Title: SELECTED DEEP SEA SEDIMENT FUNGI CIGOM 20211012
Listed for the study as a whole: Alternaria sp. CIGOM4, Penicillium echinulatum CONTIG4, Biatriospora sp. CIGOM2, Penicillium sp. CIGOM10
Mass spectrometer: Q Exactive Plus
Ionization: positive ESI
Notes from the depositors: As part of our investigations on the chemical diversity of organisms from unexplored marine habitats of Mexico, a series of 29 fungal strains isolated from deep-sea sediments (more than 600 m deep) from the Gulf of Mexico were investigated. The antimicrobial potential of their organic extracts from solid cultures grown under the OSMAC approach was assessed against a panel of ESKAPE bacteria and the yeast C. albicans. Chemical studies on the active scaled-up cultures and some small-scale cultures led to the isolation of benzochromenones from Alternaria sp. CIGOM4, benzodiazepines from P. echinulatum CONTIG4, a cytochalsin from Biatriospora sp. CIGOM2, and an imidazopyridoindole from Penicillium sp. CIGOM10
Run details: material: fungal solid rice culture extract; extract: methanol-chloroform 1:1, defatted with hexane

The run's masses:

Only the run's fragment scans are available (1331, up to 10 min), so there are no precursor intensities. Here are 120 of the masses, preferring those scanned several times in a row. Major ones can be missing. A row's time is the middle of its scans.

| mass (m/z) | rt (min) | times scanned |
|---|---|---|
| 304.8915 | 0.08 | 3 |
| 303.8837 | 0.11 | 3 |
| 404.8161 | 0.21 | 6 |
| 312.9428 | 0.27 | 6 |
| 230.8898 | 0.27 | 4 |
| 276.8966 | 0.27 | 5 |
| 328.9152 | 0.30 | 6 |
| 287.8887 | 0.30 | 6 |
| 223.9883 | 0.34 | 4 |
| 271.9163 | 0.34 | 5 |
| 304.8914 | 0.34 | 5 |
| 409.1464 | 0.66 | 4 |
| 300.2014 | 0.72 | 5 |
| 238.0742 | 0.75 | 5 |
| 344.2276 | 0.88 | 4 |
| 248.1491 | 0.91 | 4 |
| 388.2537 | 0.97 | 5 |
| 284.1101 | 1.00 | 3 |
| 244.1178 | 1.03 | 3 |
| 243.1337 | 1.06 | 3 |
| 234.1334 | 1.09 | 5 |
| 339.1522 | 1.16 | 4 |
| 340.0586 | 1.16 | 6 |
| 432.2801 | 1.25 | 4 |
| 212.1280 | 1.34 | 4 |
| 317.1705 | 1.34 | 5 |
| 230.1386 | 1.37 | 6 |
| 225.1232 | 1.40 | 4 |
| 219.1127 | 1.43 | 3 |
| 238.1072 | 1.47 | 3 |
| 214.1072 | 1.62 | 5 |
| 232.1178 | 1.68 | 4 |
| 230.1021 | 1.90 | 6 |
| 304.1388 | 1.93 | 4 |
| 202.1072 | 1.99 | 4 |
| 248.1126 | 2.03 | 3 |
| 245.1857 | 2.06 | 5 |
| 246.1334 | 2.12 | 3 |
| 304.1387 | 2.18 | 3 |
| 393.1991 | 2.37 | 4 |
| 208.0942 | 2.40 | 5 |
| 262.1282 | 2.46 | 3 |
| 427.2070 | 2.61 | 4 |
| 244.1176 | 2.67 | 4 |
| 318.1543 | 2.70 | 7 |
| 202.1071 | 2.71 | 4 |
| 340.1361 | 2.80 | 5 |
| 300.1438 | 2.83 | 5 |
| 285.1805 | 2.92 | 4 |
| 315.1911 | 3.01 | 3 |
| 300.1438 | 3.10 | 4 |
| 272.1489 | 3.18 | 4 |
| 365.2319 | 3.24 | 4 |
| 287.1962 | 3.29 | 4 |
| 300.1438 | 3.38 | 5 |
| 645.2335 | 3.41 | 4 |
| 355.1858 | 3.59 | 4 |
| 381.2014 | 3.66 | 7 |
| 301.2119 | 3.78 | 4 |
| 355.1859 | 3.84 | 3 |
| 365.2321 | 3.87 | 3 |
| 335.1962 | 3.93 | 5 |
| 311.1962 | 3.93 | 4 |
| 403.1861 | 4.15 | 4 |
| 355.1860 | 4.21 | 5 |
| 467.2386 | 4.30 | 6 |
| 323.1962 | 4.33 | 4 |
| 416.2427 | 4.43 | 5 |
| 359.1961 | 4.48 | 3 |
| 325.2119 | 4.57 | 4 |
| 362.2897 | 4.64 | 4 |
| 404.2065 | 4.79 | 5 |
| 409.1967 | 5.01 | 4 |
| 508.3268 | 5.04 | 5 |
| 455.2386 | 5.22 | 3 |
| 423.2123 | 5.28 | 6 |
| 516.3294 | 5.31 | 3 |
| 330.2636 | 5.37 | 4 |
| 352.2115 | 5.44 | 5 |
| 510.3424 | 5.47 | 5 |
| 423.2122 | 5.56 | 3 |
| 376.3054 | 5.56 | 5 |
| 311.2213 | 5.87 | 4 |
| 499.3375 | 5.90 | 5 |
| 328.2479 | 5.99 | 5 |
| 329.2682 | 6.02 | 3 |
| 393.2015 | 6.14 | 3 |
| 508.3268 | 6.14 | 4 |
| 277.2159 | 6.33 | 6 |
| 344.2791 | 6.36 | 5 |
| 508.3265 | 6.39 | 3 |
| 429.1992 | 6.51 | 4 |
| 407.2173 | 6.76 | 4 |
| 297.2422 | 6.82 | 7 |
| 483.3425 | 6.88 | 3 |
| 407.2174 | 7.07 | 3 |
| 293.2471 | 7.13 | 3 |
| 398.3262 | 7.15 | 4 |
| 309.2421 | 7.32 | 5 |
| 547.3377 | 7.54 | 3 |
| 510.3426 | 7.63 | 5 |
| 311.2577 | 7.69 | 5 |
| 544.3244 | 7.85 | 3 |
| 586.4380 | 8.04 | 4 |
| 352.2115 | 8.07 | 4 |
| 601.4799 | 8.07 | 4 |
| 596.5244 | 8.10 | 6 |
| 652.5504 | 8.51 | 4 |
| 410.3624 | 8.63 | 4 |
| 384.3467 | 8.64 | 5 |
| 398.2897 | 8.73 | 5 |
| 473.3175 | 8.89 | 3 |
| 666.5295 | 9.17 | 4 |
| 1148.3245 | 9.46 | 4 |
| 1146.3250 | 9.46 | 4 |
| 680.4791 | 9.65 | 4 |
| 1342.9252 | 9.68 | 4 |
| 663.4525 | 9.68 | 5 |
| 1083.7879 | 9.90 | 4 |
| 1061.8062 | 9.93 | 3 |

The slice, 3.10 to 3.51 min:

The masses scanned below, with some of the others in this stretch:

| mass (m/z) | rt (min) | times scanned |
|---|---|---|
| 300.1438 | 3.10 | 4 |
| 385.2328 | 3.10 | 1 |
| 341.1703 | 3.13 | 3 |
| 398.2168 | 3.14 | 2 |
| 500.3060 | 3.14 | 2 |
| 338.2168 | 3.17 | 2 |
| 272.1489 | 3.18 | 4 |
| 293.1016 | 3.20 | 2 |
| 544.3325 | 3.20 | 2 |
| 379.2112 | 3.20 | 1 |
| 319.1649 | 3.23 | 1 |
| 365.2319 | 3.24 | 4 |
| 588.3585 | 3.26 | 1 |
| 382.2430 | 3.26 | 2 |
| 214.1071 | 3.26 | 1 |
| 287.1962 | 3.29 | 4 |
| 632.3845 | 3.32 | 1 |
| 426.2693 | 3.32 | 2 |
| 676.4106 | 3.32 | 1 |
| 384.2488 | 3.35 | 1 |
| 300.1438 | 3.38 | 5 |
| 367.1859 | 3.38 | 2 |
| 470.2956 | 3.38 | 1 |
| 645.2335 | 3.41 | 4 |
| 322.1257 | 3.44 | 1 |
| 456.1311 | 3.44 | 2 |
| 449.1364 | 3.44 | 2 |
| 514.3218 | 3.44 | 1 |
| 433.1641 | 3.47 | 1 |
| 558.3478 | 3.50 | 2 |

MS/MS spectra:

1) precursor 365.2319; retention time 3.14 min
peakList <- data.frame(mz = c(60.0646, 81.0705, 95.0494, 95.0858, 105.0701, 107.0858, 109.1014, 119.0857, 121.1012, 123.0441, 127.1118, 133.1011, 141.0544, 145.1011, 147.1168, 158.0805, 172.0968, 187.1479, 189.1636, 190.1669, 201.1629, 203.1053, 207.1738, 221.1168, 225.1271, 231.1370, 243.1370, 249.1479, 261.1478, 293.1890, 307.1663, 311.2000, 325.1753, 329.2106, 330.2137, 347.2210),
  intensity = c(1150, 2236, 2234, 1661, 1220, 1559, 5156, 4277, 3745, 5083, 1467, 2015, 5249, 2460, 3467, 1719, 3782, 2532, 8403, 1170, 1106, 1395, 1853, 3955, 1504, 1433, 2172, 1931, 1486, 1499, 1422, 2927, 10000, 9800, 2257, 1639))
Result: Ion C21H33O5+, likely [M+H]+ of C21H32O5; structure open.
Peaks: m/z 221.1168 C13H17O3+ (loss of C8H16O2); m/z 207.1738 C14H23O+ (loss of C7H10O4); m/z 189.1636 C14H21+ (loss of C7H12O5); m/z 187.1479 C14H19+ (loss of C7H14O5); m/z 147.1168 C11H15+; m/z 145.1011 C11H13+; m/z 141.0544 C7H9O3+; m/z 133.1011 C10H13+; m/z 127.1118 C8H15O+; m/z 123.0441 C7H7O2+; m/z 121.1012 C9H13+; m/z 119.0857 C9H11+; m/z 109.1014 C8H13+; m/z 107.0858 C8H11+; m/z 105.0701 C8H9+; m/z 95.0858 C7H11+; m/z 95.0494 C6H7O+; m/z 81.0705 C6H9+

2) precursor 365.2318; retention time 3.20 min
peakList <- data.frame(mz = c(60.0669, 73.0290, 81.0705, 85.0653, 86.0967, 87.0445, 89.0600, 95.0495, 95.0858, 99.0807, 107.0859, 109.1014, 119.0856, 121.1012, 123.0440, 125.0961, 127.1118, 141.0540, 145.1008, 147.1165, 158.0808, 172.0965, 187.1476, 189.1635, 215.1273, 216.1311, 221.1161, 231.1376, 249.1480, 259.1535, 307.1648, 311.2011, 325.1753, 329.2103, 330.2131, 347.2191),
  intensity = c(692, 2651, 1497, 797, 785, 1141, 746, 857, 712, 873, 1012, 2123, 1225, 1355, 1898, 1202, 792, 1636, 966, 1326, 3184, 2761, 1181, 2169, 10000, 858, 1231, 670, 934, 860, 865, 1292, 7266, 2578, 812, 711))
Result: Ion C21H33O5+, likely [M+H]+ of C21H32O5; structure open.
Peaks: m/z 311.2011 C21H27O2+ (loss of 3 H2O); m/z 231.1376 C15H19O2+ (loss of C6H14O3); m/z 215.1273 C11H19O4+ (loss of C10H14O); m/z 189.1635 C14H21+ (loss of C7H12O5); m/z 187.1476 C14H19+ (loss of C7H14O5); m/z 147.1165 C11H15+; m/z 145.1008 C11H13+; m/z 141.0540 C7H9O3+; m/z 127.1118 C8H15O+; m/z 125.0961 C8H13O+; m/z 123.0440 C7H7O2+; m/z 121.1012 C9H13+; m/z 119.0856 C9H11+; m/z 109.1014 C8H13+; m/z 107.0859 C8H11+; m/z 99.0807 C6H11O+; m/z 95.0858 C7H11+; m/z 95.0495 C6H7O+; m/z 87.0445 C4H7O2+; m/z 85.0653 C5H9O+; m/z 81.0705 C6H9+; m/z 73.0290 C3H5O2+

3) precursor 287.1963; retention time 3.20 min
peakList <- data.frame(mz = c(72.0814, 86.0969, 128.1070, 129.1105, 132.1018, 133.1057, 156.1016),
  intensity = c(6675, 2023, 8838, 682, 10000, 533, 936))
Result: Ion C14H27N2O4+, likely [M+H]+ of C14H26N2O4; structure open.
Peaks: m/z 156.1016 C8H14NO2+ (loss of C6H13NO2); m/z 132.1018 C6H14NO2+ (loss of C8H13NO2); m/z 128.1070 C7H14NO+ (loss of C7H13NO3); m/z 86.0969 C5H12N+; m/z 72.0814 C4H10N+

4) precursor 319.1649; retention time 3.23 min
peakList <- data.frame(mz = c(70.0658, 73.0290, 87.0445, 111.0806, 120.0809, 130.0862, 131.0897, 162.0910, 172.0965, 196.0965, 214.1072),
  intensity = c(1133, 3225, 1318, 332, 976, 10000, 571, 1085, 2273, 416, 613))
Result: Ion C17H23N2O4+, likely [M+H]+ of C17H22N2O4; structure open. Class: Carboxylic acids and derivatives.
Peaks: m/z 214.1072 C10H16NO4+ (loss of C7H7N); m/z 196.0965 C10H14NO3+ (loss of C7H9NO); m/z 172.0965 C8H14NO3+ (loss of C9H9NO); m/z 162.0910 C10H12NO+ (loss of C7H11NO3); m/z 130.0862 C6H12NO2+ (loss of C11H11NO2); m/z 120.0809 C8H10N+ (loss of C9H13NO4); m/z 87.0445 C4H7O2+; m/z 73.0290 C3H5O2+; m/z 70.0658 C4H8N+

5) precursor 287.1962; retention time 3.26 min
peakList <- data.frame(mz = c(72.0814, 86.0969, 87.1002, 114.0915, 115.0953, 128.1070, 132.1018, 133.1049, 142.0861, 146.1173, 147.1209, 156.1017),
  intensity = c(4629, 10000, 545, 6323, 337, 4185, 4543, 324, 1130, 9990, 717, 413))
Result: Ion C14H27N2O4+, likely [M+H]+ of C14H26N2O4; structure open. Class: Carboxylic acids and derivatives.
Peaks: m/z 156.1017 C8H14NO2+ (loss of C6H13NO2); m/z 146.1173 C7H16NO2+ (loss of C7H11NO2); m/z 142.0861 C7H12NO2+ (loss of C7H15NO2); m/z 132.1018 C6H14NO2+ (loss of C8H13NO2); m/z 128.1070 C7H14NO+ (loss of C7H13NO3); m/z 114.0915 C6H12NO+ (loss of C8H15NO3); m/z 86.0969 C5H12N+; m/z 72.0814 C4H10N+

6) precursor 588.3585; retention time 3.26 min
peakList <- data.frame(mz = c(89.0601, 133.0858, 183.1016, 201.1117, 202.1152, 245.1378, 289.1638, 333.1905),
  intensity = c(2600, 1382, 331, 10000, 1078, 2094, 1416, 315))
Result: Ion C26H54NO13+, likely [M+NH4]+ of C26H50O13; structure open.
Chance of each structure for C26H50O13 [M+NH4]+: O=C(CCCCCCC(=O)OCCOCCOCCOCCOCCO)OCCOCCOCCOCCO (in silico) (0.19); other (0.81)
Peaks: m/z 201.1117 C10H17O4+; m/z 133.0858 C6H13O3+; m/z 89.0601 C4H9O2+

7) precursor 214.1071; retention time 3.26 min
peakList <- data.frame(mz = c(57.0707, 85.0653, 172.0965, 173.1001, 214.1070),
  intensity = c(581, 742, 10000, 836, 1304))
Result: Ion formula C10H16NO4+; adduct and structure open.
Peaks: m/z 214.1070 precursor; m/z 172.0965 C8H14NO3+ (loss of C2H2O); m/z 85.0653 C5H9O+ (loss of C5H7NO3); m/z 57.0707 C4H9+ (loss of C6H7NO4)

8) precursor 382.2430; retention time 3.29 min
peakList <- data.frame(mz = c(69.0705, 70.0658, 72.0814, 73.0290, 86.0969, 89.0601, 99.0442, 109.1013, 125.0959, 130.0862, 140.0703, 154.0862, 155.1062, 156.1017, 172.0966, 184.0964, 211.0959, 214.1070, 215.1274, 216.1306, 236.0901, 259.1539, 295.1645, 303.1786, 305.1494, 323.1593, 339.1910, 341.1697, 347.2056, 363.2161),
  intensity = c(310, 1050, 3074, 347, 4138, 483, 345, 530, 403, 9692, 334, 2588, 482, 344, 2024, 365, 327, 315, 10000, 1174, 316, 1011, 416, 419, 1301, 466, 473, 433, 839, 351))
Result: Ion formula C17H36NO8+; adduct and structure open. This scan alone may not settle the call.
Peaks: m/z 172.0966 C8H14NO3+; m/z 155.1062 C9H15O2+; m/z 154.0862 C8H12NO2+; m/z 125.0959 C8H13O+; m/z 109.1013 C8H13+; m/z 89.0601 C4H9O2+

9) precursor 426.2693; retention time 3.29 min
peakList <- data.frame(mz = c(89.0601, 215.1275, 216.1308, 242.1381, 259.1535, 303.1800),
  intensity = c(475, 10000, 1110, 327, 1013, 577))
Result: Ion C19H40NO9+, likely [M+NH4]+ of C19H36O9; structure open.
Chance of each structure for C19H36O9 [M+NH4]+: O=C(O)CCCCCCCC(=O)OCCOCCOCCOCCOCCO (in silico) (0.16); other (0.84)
Peaks: m/z 215.1275 C11H19O4+; m/z 89.0601 C4H9O2+

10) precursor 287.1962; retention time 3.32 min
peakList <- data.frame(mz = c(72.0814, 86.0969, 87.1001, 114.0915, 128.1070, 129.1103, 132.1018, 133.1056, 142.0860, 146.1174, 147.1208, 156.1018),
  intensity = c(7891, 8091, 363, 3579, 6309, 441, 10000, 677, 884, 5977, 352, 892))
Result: Ion C14H27N2O4+, likely [M+H]+ of C14H26N2O4; structure open.
Peaks: m/z 156.1018 C8H14NO2+ (loss of C6H13NO2); m/z 146.1174 C7H16NO2+ (loss of C7H11NO2); m/z 142.0860 C7H12NO2+ (loss of C7H15NO2); m/z 132.1018 C6H14NO2+ (loss of C8H13NO2); m/z 128.1070 C7H14NO+ (loss of C7H13NO3); m/z 114.0915 C6H12NO+ (loss of C8H15NO3); m/z 86.0969 C5H12N+; m/z 72.0814 C4H10N+

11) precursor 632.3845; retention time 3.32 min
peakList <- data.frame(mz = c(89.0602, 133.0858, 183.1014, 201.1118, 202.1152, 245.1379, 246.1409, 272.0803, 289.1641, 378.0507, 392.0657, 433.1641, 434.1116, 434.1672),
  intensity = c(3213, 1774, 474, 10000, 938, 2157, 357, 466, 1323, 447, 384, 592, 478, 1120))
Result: Ion C28H58NO14+, likely [M+NH4]+ of C28H54O14; structure open.
Chance of each structure for C28H54O14 [M+NH4]+: O=C(CCCCCCC(=O)OCCOCCOCCOCCOCCO)OCCOCCOCCOCCOCCO (in silico) (0.13); O=C(O)CCCCCCC(=O)OCCOCCOCCOCCOCCOCCOCCOCCOCCOCCO (in silico) (0.06); other (0.81)
Peaks: m/z 245.1379 C12H21O5+; m/z 201.1118 C10H17O4+; m/z 183.1014 C10H15O3+; m/z 133.0858 C6H13O3+; m/z 89.0602 C4H9O2+

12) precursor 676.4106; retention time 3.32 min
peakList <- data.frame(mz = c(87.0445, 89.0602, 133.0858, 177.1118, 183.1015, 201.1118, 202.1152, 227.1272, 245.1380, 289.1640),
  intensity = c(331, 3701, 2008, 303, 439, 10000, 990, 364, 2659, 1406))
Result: Ion C30H62NO15+, likely [M+NH4]+ of C30H58O15; structure open.
Chance of each structure for C30H58O15 [M+NH4]+: O=C(O)CCCCCCC(=O)OCCOCCOCCOCCOCCOCCOCCOCCOCCOCCOCCO (in silico) (0.07); O=C(CCCCCCC(=O)OCCOCCOCCOCCOCCOCCO)OCCOCCOCCOCCOCCO (in silico) (0.04); other (0.89)
Peaks: m/z 245.1380 C12H21O5+; m/z 201.1118 C10H17O4+; m/z 183.1015 C10H15O3+; m/z 133.0858 C6H13O3+; m/z 89.0602 C4H9O2+

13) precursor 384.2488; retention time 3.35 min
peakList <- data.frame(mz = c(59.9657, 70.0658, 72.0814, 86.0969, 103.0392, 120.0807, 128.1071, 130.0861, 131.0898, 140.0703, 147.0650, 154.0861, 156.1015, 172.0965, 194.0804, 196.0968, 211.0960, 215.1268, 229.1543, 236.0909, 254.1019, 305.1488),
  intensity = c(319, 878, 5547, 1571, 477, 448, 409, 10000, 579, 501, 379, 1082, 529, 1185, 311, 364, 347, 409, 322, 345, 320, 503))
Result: Ion C19H34N3O5+, likely [M+H]+ of C19H33N3O5; structure open.
Peaks: m/z 172.0965 C8H14NO3+; m/z 156.1015 C8H14NO2+; m/z 154.0861 C8H12NO2+; m/z 140.0703 C7H10NO2+; m/z 130.0861 C6H12NO2+; m/z 128.1071 C7H14NO+; m/z 120.0807 C8H10N+; m/z 103.0392 C4H7O3+; m/z 86.0969 C5H12N+; m/z 72.0814 C4H10N+; m/z 70.0658 C4H8N+

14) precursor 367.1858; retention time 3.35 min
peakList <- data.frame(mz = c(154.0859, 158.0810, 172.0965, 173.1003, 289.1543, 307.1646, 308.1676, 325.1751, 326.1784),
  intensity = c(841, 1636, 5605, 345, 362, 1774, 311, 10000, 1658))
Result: Best ion formula, uncertain: C18H27N2O6+.

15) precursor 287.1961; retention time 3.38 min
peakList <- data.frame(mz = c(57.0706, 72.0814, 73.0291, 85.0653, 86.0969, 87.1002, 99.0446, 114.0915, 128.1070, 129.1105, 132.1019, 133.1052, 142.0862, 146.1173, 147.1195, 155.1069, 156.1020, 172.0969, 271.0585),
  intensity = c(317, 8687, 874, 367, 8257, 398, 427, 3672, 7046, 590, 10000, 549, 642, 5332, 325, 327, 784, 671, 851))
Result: Ion C14H27N2O4+, likely [M+H]+ of C14H26N2O4; structure open.
Peaks: m/z 172.0969 C8H14NO3+ (loss of C6H13NO); m/z 156.1020 C8H14NO2+ (loss of C6H13NO2); m/z 146.1173 C7H16NO2+ (loss of C7H11NO2); m/z 142.0862 C7H12NO2+ (loss of C7H15NO2); m/z 132.1019 C6H14NO2+ (loss of C8H13NO2); m/z 128.1070 C7H14NO+ (loss of C7H13NO3); m/z 114.0915 C6H12NO+ (loss of C8H15NO3); m/z 99.0446 C5H7O2+ (loss of C9H20N2O2); m/z 86.0969 C5H12N+; m/z 73.0291 C3H5O2+; m/z 72.0814 C4H10N+

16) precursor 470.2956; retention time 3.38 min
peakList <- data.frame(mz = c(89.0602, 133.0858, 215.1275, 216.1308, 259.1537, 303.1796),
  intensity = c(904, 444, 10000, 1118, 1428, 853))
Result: Ion C21H44NO10+, likely [M+NH4]+ of C21H40O10; structure open.
Chance of each structure for C21H40O10 [M+NH4]+: O=C(O)CCCCCCCC(=O)OCCOCCOCCOCCOCCOCCO (in silico) (0.21); other (0.79)
Peaks: m/z 215.1275 C11H19O4+; m/z 133.0858 C6H13O3+; m/z 89.0602 C4H9O2+

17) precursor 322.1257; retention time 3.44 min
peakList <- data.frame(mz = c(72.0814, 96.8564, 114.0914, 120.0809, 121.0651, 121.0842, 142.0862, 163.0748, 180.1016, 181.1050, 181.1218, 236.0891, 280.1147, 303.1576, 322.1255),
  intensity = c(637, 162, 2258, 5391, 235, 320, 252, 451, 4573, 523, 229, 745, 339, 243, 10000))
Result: Best ion formula, uncertain: C14H21NNaO6+. This ion alone may not settle the call.
Peaks: m/z 322.1255 precursor; m/z 236.0891 C10H15NNaO4+ (loss of C4H6O2); m/z 181.1218 C11H17O2+ (loss of C3H4NNaO4); m/z 180.1016 C10H14NO2+ (loss of C4H7NaO4); m/z 163.0748 C10H11O2+ (loss of C4H10NNaO4); m/z 142.0862 C7H12NO2+ (loss of C7H9NaO4); m/z 121.0651 C8H9O+; m/z 120.0809 C8H10N+; m/z 114.0914 C6H12NO+; m/z 72.0814 C4H10N+

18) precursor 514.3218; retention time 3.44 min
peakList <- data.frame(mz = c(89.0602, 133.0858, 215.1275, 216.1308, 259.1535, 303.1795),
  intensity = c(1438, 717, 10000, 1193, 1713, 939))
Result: Ion C23H48NO11+, likely [M+NH4]+ of C23H44O11; structure open.
Chance of each structure for C23H44O11 [M+NH4]+: O=C(O)CCCCCCCC(=O)OCCOCCOCCOCCOCCOCCOCCO (in silico) (0.15); O=C(CCCCCCCC(=O)OCCOCCOCCOCCO)OCCOCCOCCO (in silico) (0.07); other (0.78)
Peaks: m/z 215.1275 C11H19O4+; m/z 133.0858 C6H13O3+; m/z 89.0602 C4H9O2+

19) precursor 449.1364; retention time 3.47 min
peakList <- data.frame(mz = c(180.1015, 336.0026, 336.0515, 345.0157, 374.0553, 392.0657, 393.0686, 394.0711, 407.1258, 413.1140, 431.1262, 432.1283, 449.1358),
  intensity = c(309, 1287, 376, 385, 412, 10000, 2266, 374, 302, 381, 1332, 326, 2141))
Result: Formula C17H18ClFN10O2 ([M+H]+), rings plus double bonds: 13. No structure assigned.
Peaks: m/z 449.1358 precursor; m/z 431.1262 C17H17ClFN10O+ (loss of H2O); m/z 392.0657 C13H10ClFN10O2+•

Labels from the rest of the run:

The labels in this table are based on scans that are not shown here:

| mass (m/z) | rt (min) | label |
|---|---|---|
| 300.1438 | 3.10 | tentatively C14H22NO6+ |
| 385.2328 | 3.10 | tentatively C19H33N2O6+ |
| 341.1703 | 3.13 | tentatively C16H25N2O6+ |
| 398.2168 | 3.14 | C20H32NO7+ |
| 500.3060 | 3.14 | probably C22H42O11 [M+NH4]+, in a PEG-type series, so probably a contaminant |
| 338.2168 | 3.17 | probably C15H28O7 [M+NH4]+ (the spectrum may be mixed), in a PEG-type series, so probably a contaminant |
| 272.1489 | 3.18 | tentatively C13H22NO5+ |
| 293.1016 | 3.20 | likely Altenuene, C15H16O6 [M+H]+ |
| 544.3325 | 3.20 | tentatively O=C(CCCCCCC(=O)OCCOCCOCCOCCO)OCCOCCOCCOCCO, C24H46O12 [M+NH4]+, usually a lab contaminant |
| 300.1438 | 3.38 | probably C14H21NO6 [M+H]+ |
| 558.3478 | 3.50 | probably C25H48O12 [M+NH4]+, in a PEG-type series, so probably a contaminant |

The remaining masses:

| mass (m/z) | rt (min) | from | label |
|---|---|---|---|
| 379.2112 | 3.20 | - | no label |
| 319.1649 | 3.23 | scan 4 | probably C17H22N2O4 [M+H]+ |
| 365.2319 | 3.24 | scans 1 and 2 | probably C21H32O5 [M+H]+ |
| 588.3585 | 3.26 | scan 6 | probably C26H50O13 [M+NH4]+, in a PEG-type series, so probably a contaminant |
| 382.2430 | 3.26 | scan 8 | probably C17H36NO8+, in a PEG-type series, so probably a contaminant |
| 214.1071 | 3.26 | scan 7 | C10H16NO4+ |
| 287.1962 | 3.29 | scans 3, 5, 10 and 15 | probably C14H26N2O4 [M+H]+ |
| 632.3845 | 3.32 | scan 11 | probably C28H54O14 [M+NH4]+, in a PEG-type series, so probably a contaminant |
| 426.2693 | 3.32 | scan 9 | probably C19H36O9 [M+NH4]+, in a PEG-type series, so probably a contaminant |
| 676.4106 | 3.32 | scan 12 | probably C30H58O15 [M+NH4]+, in a PEG-type series, so probably a contaminant |
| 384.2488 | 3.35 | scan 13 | probably C19H33N3O5 [M+H]+ |
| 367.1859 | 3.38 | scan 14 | tentatively C18H27N2O6+ |
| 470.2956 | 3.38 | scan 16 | probably C21H40O10 [M+NH4]+, in a PEG-type series, so probably a contaminant |
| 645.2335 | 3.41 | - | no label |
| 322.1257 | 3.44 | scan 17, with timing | probably [M+Na]+ of the molecule that gives 300.1438 (C14H21NO6) |
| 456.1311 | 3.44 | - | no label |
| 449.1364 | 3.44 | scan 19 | probably C17H18ClFN10O2 [M+H]+ |
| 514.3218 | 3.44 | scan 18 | probably C23H44O11 [M+NH4]+, in a PEG-type series, so probably a contaminant |
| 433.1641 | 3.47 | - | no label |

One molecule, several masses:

- At 3.38 min, 2 masses probably come from one molecule, C14H21NO6: 300.1438 [M+H]+ and 322.1257 [M+Na]+.